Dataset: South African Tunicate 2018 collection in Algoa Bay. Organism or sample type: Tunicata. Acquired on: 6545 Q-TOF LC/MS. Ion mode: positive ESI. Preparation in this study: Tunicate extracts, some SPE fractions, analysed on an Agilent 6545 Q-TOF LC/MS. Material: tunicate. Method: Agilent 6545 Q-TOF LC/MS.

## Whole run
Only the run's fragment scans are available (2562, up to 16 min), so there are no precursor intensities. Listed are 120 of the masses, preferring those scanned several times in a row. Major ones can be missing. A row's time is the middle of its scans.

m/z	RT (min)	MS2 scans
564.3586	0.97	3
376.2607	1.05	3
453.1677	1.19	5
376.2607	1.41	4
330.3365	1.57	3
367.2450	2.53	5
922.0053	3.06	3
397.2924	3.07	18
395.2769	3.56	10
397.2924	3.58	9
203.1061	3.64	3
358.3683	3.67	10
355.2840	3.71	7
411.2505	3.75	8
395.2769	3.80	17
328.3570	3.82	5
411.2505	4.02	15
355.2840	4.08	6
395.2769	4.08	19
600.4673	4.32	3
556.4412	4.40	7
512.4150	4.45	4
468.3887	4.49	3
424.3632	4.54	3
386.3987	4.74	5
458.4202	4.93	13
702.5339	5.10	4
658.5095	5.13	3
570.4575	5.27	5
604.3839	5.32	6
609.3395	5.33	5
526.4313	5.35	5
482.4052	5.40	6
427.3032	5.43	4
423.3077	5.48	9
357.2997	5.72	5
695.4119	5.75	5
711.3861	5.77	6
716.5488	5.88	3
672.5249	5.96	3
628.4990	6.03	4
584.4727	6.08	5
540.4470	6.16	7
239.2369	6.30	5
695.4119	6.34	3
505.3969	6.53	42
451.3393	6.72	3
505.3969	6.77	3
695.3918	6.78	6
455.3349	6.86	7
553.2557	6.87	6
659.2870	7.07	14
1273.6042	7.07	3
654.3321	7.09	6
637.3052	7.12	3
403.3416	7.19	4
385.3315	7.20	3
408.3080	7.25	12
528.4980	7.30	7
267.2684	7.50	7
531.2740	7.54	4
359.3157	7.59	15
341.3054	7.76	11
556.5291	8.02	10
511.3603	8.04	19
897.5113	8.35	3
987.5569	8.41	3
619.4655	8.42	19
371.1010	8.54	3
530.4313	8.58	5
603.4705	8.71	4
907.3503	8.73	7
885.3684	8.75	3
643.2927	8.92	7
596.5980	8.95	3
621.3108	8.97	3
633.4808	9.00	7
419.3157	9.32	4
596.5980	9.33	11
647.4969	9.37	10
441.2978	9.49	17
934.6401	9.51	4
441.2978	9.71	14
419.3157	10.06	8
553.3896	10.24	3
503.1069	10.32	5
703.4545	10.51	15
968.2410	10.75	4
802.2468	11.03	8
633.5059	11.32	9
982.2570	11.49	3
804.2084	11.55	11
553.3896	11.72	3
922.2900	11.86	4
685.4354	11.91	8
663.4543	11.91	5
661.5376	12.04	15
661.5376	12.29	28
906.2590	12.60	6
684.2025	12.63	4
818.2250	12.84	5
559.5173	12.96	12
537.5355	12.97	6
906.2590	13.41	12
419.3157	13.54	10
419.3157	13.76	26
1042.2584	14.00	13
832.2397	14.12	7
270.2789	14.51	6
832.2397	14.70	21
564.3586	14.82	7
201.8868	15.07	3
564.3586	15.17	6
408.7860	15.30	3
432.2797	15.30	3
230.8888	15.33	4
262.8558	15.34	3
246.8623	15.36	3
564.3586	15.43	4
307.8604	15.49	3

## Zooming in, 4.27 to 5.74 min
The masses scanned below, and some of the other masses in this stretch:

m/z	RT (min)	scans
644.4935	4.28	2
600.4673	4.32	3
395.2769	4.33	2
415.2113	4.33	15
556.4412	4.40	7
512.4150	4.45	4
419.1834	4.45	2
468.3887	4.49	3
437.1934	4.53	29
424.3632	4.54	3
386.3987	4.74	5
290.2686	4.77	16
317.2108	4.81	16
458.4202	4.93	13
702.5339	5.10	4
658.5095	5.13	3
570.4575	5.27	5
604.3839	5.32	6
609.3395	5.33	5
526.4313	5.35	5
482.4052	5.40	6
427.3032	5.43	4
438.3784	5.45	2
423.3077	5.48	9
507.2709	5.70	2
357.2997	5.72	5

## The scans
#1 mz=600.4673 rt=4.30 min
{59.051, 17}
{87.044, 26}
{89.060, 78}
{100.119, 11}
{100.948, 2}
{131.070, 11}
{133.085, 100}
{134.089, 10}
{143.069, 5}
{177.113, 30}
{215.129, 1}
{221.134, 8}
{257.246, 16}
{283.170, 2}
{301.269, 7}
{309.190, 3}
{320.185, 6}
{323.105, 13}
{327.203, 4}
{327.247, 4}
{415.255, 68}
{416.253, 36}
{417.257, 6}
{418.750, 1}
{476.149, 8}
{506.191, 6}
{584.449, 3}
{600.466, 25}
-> [M+NH4]+ of C30H62O10; a weak lead is Polidocanol, CCCCCCCCCCCCOCCOCCOCCOCCOCCOCCOCCOCCOCCO or something close to it. Confidence 0.70. Class: Organooxygen compounds.
Peaks: 87.044 C4H7O2+ | 89.060 C4H9O2+ | 131.070 C6H11O3+ | 133.085 C6H13O3+ | 143.069 C7H11O3+ | 177.113 C8H17O4+ | 257.246 C16H33O2+ | 415.255 C18H39O10+ | 600.466 C30H66NO10+ (precursor)

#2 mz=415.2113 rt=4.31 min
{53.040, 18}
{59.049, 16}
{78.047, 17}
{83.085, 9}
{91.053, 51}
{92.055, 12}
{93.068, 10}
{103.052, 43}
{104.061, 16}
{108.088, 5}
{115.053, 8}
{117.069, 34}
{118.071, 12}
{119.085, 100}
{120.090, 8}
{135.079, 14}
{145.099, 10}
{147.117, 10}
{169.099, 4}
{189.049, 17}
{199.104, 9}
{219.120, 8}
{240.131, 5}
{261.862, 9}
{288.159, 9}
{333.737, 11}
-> The ion is C24H31O6+. Confidence 0.98.
Peaks: 59.049 C3H7O+ | 78.047 C6H6+• | 83.085 C6H11+ | 91.053 C7H7+ | 104.061 C8H8+• | 117.069 C9H9+ | 119.085 C9H11+ | 147.117 C11H15+
Possible structures (probability): Schizandrin, COc1cc2c(c(OC)c1OC)-c1c(cc(OC)c(OC)c1OC)CC(C)(O)C(C)C2 as [M+H-H2O]+ (0.24) | Dimethyldibenzylidene sorbitol, Cc1ccc(C2OC3COC(c4ccc(C)c(C)c4)OC3C(C(O)CO)O2)cc1C as [M+H]+ (0.08) | CCc1ccc(C2OC3COC(c4ccc(CC)cc4)OC3C(C(O)CO)O2)cc1 as [M+H]+ (0.04) | other (0.64)

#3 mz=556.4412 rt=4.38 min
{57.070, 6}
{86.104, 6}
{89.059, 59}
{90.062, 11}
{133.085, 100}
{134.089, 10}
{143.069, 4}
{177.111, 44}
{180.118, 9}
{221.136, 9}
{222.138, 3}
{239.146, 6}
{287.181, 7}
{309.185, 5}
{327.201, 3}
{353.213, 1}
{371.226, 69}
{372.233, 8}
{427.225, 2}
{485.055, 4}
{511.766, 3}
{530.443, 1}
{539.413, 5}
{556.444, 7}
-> [M+NH4]+ of C28H58O9; probably Octaethylene glycol monododecyl ether, CCCCCCCCCCCCOCCOCCOCCOCCOCCOCCOCCOCCO or a near isomer. A better scan would help confirm this. Confidence 0.74.
Peaks: 57.070 C4H9+ | 89.059 C4H9O2+ | 133.085 C6H13O3+ | 371.226 C16H35O9+ | 539.413 C28H59O9+ | 556.444 C28H62NO9+ (precursor)

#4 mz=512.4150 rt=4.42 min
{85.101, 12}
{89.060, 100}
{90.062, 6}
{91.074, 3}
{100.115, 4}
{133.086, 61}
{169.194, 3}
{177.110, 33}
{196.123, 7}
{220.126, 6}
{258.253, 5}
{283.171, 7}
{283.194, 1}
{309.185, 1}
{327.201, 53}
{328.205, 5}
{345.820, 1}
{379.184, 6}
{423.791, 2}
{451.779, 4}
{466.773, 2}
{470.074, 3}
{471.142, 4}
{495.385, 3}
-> Likely formula C26H54O8 ([M+NH4]+, ion C26H58NO8+). A better scan would help confirm this. Confidence 0.77.
Peaks: 85.101 C6H13+ | 89.060 C4H9O2+ | 133.086 C6H13O3+ | 327.201 C14H31O8+
Possible structures for C26H54O8 [M+NH4]+ (probability): Dodecylheptaglycol, CCCCCCCCCCCCOCCOCCOCCOCCOCCOCCOCCO (0.41) | CCCCCCOCCOCCOCCOCCOCCOCCOCCOCCCCCC (0.03) | other (0.56)

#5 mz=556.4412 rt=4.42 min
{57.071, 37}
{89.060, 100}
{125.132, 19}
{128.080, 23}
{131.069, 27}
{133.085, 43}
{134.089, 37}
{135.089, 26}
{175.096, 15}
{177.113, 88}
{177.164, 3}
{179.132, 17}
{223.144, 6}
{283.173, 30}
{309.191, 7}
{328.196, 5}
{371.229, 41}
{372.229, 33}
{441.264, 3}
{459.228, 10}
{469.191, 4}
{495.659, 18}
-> The ion is C28H62NO9+. Confidence 0.95. Class: Organooxygen compounds.
Peaks: 89.060 C4H9O2+ | 125.132 C9H17+ | 133.085 C6H13O3+ | 175.096 C8H15O4+ | 177.113 C8H17O4+ | 328.196 C13H30NO8+ | 371.229 C16H35O9+

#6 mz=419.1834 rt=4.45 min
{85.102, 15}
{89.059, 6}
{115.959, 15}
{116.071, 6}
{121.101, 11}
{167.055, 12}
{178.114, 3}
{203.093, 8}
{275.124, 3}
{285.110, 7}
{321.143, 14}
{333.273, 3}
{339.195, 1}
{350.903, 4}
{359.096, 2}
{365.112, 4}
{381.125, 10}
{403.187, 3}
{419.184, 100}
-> By mass alone: 121.101 C9H13+, 116.071 C5H10NO2+, 89.059 C4H9O2+, 85.102 C6H13+. Often a marker: 89.059 (polyethylene glycol unit); isomers are possible.

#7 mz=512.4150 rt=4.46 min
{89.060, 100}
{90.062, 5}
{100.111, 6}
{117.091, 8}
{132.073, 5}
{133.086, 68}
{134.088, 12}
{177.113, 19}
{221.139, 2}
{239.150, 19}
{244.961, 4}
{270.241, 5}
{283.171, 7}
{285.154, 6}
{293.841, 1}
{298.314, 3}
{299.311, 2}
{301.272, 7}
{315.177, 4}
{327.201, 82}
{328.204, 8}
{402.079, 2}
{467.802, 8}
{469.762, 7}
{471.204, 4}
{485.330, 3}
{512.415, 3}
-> Likely formula C26H54O8 ([M+NH4]+, ion C26H58NO8+). Confidence 0.92. Class: Organooxygen compounds.
Peaks: 89.060 C4H9O2+ | 117.091 C6H13O2+ | 133.086 C6H13O3+ | 177.113 C8H17O4+ | 239.150 C10H23O6+ | 285.154 C11H25O8+ | 327.201 C14H31O8+ | 512.415 C26H58NO8+ (precursor)

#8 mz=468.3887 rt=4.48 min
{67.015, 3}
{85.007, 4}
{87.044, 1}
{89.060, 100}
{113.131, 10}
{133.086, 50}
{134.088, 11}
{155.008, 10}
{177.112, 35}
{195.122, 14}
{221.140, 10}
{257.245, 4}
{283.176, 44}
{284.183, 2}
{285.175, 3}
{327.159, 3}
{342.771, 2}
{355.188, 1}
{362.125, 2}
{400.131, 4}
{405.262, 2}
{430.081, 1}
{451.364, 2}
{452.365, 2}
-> Likely formula C24H50O7 ([M+NH4]+, ion C24H54NO7+). Confidence 0.81. Class: Organooxygen compounds.
Peaks: 195.122 C8H19O5+ | 283.176 C12H27O7+
Possible structures for C24H50O7 [M+NH4]+ (probability): Hexaethylene glycol monododecyl ether, CCCCCCCCCCCCOCCOCCOCCOCCOCCOCCO (0.38) | CCCCCCCCCCC(C)OCCOCCOCCOCCOCCOCCO (in silico) (0.05) | other (0.57)

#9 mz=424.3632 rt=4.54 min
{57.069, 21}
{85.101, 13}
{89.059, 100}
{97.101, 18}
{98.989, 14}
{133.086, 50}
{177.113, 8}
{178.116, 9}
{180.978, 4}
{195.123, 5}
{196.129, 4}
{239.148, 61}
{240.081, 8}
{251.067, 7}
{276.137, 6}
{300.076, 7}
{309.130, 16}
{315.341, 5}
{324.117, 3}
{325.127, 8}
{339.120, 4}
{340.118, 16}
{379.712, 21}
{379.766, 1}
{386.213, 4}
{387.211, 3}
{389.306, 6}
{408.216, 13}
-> [M+NH4]+ of C22H46O6; probably Laureth-5, CCCCCCCCCCCCOCCOCCOCCOCCOCCO or a near isomer. Confidence 0.74. Class: Organooxygen compounds.
Peaks: 85.101 C6H13+ | 97.101 C7H13+ | 195.123 C8H19O5+ | 239.148 C10H23O6+
Possible structures for C22H46O6 [M+NH4]+ (probability): Laureth-5, CCCCCCCCCCCCOCCOCCOCCOCCOCCO (0.43) | CCCCCCOCCOCCOCCOCCOCCOCCCCCC (0.09) | CCCCCCCC(C)CCCOCCOCCOCCOCCOCCO (0.04) | other (0.44)

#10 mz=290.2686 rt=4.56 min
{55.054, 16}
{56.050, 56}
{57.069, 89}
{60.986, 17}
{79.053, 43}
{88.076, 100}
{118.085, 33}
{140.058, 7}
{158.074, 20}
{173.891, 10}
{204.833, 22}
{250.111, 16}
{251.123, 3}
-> The ion is C16H36NO3+. Confidence 0.97. Class: Organonitrogen compounds.
Peaks: 55.054 C4H7+ | 56.050 C3H6N+ | 57.069 C4H9+ | 88.076 C4H10NO+ | 118.085 C5H12NO2+

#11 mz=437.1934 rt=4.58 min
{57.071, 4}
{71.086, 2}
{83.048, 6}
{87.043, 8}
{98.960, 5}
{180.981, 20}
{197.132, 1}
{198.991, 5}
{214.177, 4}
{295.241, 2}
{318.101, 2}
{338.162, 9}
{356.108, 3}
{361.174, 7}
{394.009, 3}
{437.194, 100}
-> Ion formula probably C24H30NaO6+. A better scan would help confirm this.

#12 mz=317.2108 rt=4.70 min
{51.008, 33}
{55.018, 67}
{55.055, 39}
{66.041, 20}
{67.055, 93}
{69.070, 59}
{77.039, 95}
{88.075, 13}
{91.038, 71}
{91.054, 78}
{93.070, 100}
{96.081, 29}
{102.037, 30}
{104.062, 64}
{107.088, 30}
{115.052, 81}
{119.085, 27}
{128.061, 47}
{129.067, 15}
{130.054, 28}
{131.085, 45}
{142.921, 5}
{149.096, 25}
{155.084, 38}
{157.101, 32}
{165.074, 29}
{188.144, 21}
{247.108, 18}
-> The ion is C20H29O3+. Confidence 0.98.
Peaks: 55.018 C3H3O+ | 55.055 C4H7+ | 67.055 C5H7+ | 69.070 C5H9+ | 77.039 C6H5+ | 91.054 C7H7+ | 93.070 C7H9+ | 104.062 C8H8+• | 119.085 C9H11+ | 131.085 C10H11+ | 149.096 C10H13O+ | 157.101 C12H13+
Possible structures (probability): PGI2, CCCCCC(O)C=CC1C(O)CC2OC(=CCCCC(=O)O)CC21 as [M+H-2H2O]+ (0.09) | Prostaglandin H2, CCCCCC(O)C=CC1C2CC(OO2)C1CC=CCCCC(=O)O as [M+H-2H2O]+ (0.04) | 15-deoxy-PGJ2, CCCCCC=CC=C1C(=O)C=CC1CC=CCCCC(=O)O as [M+H]+ (0.04) | other (0.83)

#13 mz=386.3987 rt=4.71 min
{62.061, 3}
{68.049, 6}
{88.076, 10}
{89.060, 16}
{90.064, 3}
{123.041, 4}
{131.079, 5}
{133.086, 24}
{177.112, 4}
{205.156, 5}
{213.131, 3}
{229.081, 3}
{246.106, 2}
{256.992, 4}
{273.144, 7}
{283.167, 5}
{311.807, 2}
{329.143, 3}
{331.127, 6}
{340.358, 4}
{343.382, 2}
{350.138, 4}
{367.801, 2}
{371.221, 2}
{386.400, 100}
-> Ion formula probably C24H52NO2+. A better scan would help confirm this.

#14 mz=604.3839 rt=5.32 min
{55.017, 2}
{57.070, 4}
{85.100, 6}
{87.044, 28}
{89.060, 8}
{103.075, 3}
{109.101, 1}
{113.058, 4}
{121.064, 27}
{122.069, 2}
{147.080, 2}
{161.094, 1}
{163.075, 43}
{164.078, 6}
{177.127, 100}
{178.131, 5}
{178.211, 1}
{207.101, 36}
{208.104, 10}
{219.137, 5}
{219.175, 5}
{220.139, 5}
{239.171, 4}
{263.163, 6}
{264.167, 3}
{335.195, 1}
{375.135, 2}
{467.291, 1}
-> Likely Cc1cc(CCC(=O)OCCOCCOCCOC(=O)CCc2cc(C)c(O)c(C(C)(C)C)c2)cc(C(C)(C)C)c1O (C34H50O8, [M+NH4]+). Confidence 0.82. Class: Benzene and substituted derivatives.
Peaks: 57.070 C4H9+ | 85.100 C6H13+ | 87.044 C4H7O2+ | 121.064 C8H9O+ | 163.075 C10H11O2+ | 177.127 C12H17O+ | 207.101 C12H15O3+ | 219.137 C14H19O2+ | 219.175 C15H23O+ | 263.163 C16H23O3+
Possible structures for C34H50O8 [M+NH4]+ (probability): Cc1cc(CCC(=O)OCCOCCOCCOC(=O)CCc2cc(C)c(O)c(C(C)(C)C)c2)cc(C(C)(C)C)c1O (0.82) | other (0.18)

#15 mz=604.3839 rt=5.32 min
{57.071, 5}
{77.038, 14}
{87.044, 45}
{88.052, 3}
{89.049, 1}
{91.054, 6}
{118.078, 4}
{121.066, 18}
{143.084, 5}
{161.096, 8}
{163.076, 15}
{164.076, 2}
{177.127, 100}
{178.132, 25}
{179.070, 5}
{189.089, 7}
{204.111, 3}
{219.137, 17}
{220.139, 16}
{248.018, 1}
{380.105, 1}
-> Likely Cc1cc(CCC(=O)OCCOCCOCCOC(=O)CCc2cc(C)c(O)c(C(C)(C)C)c2)cc(C(C)(C)C)c1O (C34H50O8, [M+NH4]+). Confidence 0.70. Class: Benzene and substituted derivatives.
Peaks: 77.038 C6H5+ phenyl | 87.044 C4H7O2+ | 91.054 C7H7+ benzyl/tropylium | 121.066 C8H9O+ | 161.096 C11H13O+ | 163.076 C10H11O2+ | 177.127 C12H17O+ | 179.070 C10H11O3+ | 219.137 C14H19O2+
Possible structures for C34H50O8 [M+NH4]+ (probability): Cc1cc(CCC(=O)OCCOCCOCCOC(=O)CCc2cc(C)c(O)c(C(C)(C)C)c2)cc(C(C)(C)C)c1O (0.70) | Cc1cc(CCC(=O)OCCOCCOCCOC(=O)CCc2cc(C)c(O)c(C(C)(C)C)c2)cc(CC(C)C)c1O (0.03) | other (0.27)

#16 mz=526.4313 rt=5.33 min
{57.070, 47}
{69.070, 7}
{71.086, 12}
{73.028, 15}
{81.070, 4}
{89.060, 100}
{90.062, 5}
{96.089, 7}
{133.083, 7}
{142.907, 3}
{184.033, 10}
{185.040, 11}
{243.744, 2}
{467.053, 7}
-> Likely formula C27H56O8 ([M+NH4]+, ion C27H60NO8+). Confidence 0.86. Class: Organooxygen compounds.
Peaks: 57.070 C4H9+ | 69.070 C5H9+ | 71.086 C5H11+ | 73.028 C3H5O2+ | 81.070 C6H9+
Possible structures for C27H56O8 [M+NH4]+ (probability): CCCCCCCCCCCCCOCCOCCOCCOCCOCCOCCOCCO (0.49) | CC(C)CCCCCCCCCCOCCOCCOCCOCCOCCOCCOCCO (0.06) | CCCCCCCCCCCCOCC(C)OCCOCCOCCOCCOCCOCCO (0.06) | CCCCCCCOCCOCCOCCOCCOCCOCCOCCOCCCCCC (0.05) | other (0.34)

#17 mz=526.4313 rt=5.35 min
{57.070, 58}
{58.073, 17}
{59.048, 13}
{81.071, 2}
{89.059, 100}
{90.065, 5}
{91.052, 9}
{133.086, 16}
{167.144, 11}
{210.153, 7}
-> Likely formula C27H56O8 ([M+NH4]+, ion C27H60NO8+). Confidence 0.87. Class: Organooxygen compounds.
Peaks: 57.070 C4H9+ | 167.144 C11H19O+
Possible structures for C27H56O8 [M+NH4]+ (probability): CCCCCCCCCCCCCOCCOCCOCCOCCOCCOCCOCCO (0.49) | CC(C)CCCCCCCCCCOCCOCCOCCOCCOCCOCCOCCO (0.06) | CCCCCCCCCCCCOCC(C)OCCOCCOCCOCCOCCOCCO (0.06) | CCCCCCCOCCOCCOCCOCCOCCOCCOCCOCCCCCC (0.05) | other (0.34)

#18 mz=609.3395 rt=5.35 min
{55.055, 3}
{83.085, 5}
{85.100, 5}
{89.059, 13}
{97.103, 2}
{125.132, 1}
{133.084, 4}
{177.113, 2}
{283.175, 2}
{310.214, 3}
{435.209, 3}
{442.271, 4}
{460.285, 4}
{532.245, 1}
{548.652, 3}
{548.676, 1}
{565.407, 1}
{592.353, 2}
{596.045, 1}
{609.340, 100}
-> Comes out with scan 14, and together they fit one molecule, C34H50O8, as [M+NH4]+ there and [M+Na]+ here. The ion is then C34H50NaO8+.
Peaks: 55.055 C4H7+ | 83.085 C6H11+ | 125.132 C9H17+ | 283.175 C12H27O7+ | 310.214 C18H30O4+• | 442.271 C27H38O5+• | 609.340 C34H50NaO8+ (precursor)

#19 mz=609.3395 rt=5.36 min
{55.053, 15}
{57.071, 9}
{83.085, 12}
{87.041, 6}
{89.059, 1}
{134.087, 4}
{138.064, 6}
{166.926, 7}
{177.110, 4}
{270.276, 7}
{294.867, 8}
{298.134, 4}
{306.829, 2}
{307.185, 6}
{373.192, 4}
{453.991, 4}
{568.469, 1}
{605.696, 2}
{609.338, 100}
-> Comes out with scan 14, and together they fit one molecule, C34H50O8, as [M+NH4]+ there and [M+Na]+ here. The ion is then C34H50NaO8+.

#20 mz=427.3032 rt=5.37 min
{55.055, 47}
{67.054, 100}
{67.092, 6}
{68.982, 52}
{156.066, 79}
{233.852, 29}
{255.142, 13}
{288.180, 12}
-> Ion formula probably C22H44NaO6+. A better scan would help confirm this. Some main peaks are unassigned, so the spectrum may be mixed.

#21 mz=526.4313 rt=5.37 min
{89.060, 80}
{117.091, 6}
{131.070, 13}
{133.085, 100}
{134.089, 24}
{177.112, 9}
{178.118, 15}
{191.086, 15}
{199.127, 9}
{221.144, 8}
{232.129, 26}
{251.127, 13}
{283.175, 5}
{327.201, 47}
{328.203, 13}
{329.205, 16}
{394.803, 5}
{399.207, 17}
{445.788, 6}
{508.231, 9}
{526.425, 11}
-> Likely formula C27H56O8 ([M+NH4]+, ion C27H60NO8+). Confidence 0.87. Class: Organooxygen compounds.
Peaks: 117.091 C6H13O2+ | 131.070 C6H11O3+ | 283.175 C12H27O7+ | 327.201 C14H31O8+ | 526.425 C27H60NO8+ (precursor)
Possible structures for C27H56O8 [M+NH4]+ (probability): CCCCCCCCCCCCCOCCOCCOCCOCCOCCOCCOCCO (0.18) | CCCCCCCCCCCC(C)OCCOCCOCCOCCOCCOCCOCCO (in silico) (0.06) | other (0.76)

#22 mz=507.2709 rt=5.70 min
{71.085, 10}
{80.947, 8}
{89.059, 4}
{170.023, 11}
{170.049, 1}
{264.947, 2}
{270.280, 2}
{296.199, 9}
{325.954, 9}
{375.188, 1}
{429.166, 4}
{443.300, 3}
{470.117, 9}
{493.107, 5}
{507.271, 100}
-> The ion is C29H40NaO6+. Another ion of the same compound would help confirm this.

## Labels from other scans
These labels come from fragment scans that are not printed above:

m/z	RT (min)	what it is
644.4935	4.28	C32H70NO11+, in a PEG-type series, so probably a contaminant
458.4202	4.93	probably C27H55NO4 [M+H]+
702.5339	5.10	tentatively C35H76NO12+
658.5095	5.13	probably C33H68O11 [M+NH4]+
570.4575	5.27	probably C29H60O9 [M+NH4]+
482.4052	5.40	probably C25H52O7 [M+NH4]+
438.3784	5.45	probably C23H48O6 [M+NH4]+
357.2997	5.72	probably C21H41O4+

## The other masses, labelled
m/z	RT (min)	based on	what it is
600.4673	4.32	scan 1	tentatively Polidocanol or an isomer, C30H62O10 [M+NH4]+, usually a lab contaminant
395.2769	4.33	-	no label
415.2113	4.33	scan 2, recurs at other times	C24H31O6+ (perhaps background, or a peak's tail)
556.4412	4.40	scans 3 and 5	likely Octaethylene glycol monododecyl ether or an isomer, C28H58O9 [M+NH4]+, usually a lab contaminant
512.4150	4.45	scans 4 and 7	probably C26H54O8 [M+NH4]+, in a PEG-type series, so probably a contaminant
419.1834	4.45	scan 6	no label
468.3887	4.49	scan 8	probably C24H50O7 [M+NH4]+, in a PEG-type series, so probably a contaminant
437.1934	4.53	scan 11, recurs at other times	tentatively C24H30NaO6+ (perhaps background, or a peak's tail)
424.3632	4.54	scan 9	likely Laureth-5 or an isomer, C22H46O6 [M+NH4]+, usually a lab contaminant
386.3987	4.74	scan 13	tentatively C24H52NO2+
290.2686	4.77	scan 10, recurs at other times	C16H36NO3+ (perhaps background, or a peak's tail)
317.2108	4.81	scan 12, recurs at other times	C20H29O3+ (perhaps background, or a peak's tail)
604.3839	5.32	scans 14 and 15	likely Cc1cc(CCC(=O)OCCOCCOCCOC(=O)CCc2cc(C)c(O)c(C(C)(C)C)c2)cc(C(C)(C)C)c1O, C34H50O8 [M+NH4]+, usually a lab contaminant
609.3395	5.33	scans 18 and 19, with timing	probably [M+Na]+ of the molecule that gives 604.3839 (C34H50O8), usually a lab contaminant
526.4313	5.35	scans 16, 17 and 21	probably C27H56O8 [M+NH4]+
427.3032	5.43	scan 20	tentatively C22H44NaO6+ (the spectrum may be mixed)
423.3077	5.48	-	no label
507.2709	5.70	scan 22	probably C29H40NaO6+

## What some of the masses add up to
- At 5.32 min, 2 masses probably come from one molecule, likely Cc1cc(CCC(=O)OCCOCCOCCOC(=O)CCc2cc(C)c(O)c(C(C)(C)C)c2)cc(C(C)(C)C)c1O (C34H50O8), usually a lab contaminant: 604.3839 [M+NH4]+ and 609.3395 [M+Na]+.